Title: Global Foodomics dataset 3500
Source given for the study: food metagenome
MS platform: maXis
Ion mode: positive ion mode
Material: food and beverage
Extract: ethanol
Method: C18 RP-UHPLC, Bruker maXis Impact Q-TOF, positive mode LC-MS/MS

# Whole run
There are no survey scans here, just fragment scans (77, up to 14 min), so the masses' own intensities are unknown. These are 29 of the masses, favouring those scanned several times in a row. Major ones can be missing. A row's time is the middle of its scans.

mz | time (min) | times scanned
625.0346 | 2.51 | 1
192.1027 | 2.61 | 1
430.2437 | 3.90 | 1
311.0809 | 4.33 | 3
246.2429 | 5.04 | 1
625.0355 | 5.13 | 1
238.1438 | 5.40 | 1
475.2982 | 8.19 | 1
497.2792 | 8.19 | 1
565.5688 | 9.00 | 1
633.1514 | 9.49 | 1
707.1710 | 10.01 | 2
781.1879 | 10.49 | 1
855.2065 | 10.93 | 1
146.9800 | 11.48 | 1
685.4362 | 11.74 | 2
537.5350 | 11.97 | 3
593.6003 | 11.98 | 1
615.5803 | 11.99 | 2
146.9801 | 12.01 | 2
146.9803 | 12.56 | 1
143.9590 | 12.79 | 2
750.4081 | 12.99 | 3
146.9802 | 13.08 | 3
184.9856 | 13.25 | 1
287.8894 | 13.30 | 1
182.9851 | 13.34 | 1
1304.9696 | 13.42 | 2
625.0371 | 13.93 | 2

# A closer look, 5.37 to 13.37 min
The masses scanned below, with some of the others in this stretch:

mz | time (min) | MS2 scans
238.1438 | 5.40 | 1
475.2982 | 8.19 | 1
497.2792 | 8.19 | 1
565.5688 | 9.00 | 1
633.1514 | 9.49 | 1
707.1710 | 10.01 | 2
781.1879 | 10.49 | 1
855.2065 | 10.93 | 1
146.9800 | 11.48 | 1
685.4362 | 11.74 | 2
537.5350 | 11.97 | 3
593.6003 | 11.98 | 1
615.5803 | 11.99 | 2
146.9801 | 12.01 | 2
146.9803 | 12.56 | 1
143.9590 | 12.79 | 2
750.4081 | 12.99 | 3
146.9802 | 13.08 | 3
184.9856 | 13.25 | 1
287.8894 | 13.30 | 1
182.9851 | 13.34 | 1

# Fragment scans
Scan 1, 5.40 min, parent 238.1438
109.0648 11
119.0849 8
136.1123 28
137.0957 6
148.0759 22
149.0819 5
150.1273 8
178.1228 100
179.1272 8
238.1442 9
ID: C13H20NO3+; most likely C13H19NO3 as [M+H]+. No structure assigned. (p = 0.85).
Fragment ions: 238.1442 = C13H20NO3+ precursor; 178.1228 = C11H16NO+ (C2H4O2 lost); 150.1273 = C10H16N+ (C3H4O3 lost); 148.0759 = C9H10NO+ (C4H10O2 lost); 137.0957 = C9H13O+ (C4H7NO2 lost); 136.1123 = C9H14N+ (C4H6O3 lost); 119.0849 = C9H11+ (C4H9NO3 lost); 109.0648 = C7H9O+ (C6H11NO2 lost)

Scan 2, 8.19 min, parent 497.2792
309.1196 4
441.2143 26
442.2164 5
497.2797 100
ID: Tentative composition C32H37N2O3+. This scan alone may not settle the call.

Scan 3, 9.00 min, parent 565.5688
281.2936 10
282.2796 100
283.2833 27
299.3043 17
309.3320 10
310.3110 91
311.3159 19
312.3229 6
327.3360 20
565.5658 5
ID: [M+H]+ of C36H72N2O2; a weak lead is N-[2-(hexadecanoylamino)ethyl]octadecanamide, CCCCCCCCCCCCCCCCCC(=O)NCCNC(=O)CCCCCCCCCCCCCCC or something close to it. (p = 0.52). Likely class: Fatty Acyls.
Chance of each structure for C36H72N2O2 [M+H]+: N-[2-(hexadecanoylamino)ethyl]octadecanamide, CCCCCCCCCCCCCCCCCC(=O)NCCNC(=O)CCCCCCCCCCCCCCC (0.43); other (0.57)
Fragment ions: 565.5658 = C36H73N2O2+ precursor; 327.3360 = C20H43N2O+; 310.3110 = C20H40NO+; 299.3043 = C18H39N2O+; 282.2796 = C18H36NO+; 281.2936 = C18H37N2+

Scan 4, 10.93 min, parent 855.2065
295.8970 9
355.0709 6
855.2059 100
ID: Reads as siloxane background ion. This scan alone may not settle the call. (p = 0.93)

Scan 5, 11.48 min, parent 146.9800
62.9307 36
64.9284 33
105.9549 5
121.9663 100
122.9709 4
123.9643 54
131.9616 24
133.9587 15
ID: Reads as inorganic or metal-containing ion. (p = 0.80)

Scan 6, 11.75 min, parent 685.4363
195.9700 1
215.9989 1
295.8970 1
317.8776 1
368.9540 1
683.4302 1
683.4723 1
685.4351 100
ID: Composition C42H63NaO4P+; not identified further. Another ion of the same compound would help confirm this.

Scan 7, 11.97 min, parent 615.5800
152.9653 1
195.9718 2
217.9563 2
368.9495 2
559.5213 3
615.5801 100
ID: Composition C38H76N2NaO2+; not identified further. Another ion of the same compound would help confirm this.

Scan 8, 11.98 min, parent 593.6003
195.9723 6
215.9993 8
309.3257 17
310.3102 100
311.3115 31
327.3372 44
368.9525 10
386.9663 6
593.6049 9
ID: [M+H]+ of C38H76N2O2; probably CCCCCCCCCCCCCCCCCC(=O)NCCNC(=O)CCCCCCCCCCCCCCCCC or a near isomer. (p = 0.74). Likely class: Fatty Acyls.
Fragment ions: 327.3372 = C20H43N2O+; 310.3102 = C20H40NO+; 309.3257 = C20H41N2+

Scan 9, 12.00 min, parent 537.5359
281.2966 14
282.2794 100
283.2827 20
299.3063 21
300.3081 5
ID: [M+H]+ of C34H68N2O2; a weak lead is N-[2-(hexadecanoylamino)ethyl]hexadecanamide, CCCCCCCCCCCCCCCC(=O)NCCNC(=O)CCCCCCCCCCCCCCC or something close to it. (p = 0.68). Likely class: Fatty Acyls.
Fragment ions: 299.3063 = C18H39N2O+; 282.2794 = C18H36NO+; 281.2966 = C18H37N2+

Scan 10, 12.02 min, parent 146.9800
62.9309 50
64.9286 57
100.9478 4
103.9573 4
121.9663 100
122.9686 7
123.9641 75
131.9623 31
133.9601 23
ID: Reads as inorganic or metal-containing ion. (p = 0.80)

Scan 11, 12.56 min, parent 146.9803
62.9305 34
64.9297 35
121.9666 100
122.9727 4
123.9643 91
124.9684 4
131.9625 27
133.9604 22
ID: Reads as inorganic or metal-containing ion. (p = 0.80)

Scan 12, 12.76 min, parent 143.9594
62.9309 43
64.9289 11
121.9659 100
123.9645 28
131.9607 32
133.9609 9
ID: Reads as inorganic or metal-containing ion. (p = 0.80)

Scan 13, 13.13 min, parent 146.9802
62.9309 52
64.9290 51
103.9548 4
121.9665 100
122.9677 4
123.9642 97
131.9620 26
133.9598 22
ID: Reads as inorganic or metal-containing ion. (p = 0.80)

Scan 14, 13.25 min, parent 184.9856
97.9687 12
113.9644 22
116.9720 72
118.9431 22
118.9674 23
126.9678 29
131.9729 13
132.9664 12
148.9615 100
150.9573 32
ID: Reads as inorganic or metal-containing ion. (p = 0.80)

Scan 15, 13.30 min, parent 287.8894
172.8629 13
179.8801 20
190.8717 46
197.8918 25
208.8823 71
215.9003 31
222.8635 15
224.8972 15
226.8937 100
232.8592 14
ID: Reads as inorganic or metal-containing ion. (p = 0.80)

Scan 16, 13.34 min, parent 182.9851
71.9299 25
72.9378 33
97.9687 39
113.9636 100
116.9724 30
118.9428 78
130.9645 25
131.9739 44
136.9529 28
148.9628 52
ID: Reads as inorganic or metal-containing ion. (p = 0.80)

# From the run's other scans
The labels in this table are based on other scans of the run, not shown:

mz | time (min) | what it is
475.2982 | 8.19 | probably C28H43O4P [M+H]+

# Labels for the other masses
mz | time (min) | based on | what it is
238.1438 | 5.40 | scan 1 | probably C13H19NO3 [M+H]+
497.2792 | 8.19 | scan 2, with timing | tentatively C32H37N2O3+, though it may just be [M+Na]+ of the molecule that gives 475.2982 (C28H43O4P)
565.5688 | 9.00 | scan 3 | tentatively N-[2-(hexadecanoylamino)ethyl]octadecanamide or an isomer, C36H72N2O2 [M+H]+, usually a lab contaminant
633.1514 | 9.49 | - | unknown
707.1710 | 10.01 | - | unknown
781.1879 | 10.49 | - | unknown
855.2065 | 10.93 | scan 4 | probably a siloxane background ion
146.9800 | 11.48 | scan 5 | probably an inorganic or metal-containing ion
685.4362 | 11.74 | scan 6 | probably C42H63NaO4P+
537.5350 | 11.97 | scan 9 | tentatively N-[2-(hexadecanoylamino)ethyl]hexadecanamide or an isomer, C34H68N2O2 [M+H]+, usually a lab contaminant
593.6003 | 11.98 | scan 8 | likely CCCCCCCCCCCCCCCCCC(=O)NCCNC(=O)CCCCCCCCCCCCCCCCC or an isomer, C38H76N2O2 [M+H]+, usually a lab contaminant
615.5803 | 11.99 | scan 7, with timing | probably [M+Na]+ of the molecule that gives 593.6003 (C38H76N2O2), usually a lab contaminant
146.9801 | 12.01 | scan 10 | probably an inorganic or metal-containing ion
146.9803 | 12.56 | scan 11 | probably an inorganic or metal-containing ion
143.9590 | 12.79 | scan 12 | probably an inorganic or metal-containing ion
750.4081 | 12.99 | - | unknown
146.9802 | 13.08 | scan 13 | probably an inorganic or metal-containing ion
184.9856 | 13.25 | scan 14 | probably an inorganic or metal-containing ion
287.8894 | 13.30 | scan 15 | probably an inorganic or metal-containing ion
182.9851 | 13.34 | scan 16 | probably an inorganic or metal-containing ion

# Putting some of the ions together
- At 11.98 min, 2 masses probably come from one molecule, likely CCCCCCCCCCCCCCCCCC(=O)NCCNC(=O)CCCCCCCCCCCCCCCCC or an isomer (C38H76N2O2), usually a lab contaminant: 593.6003 [M+H]+ and 615.5803 [M+Na]+.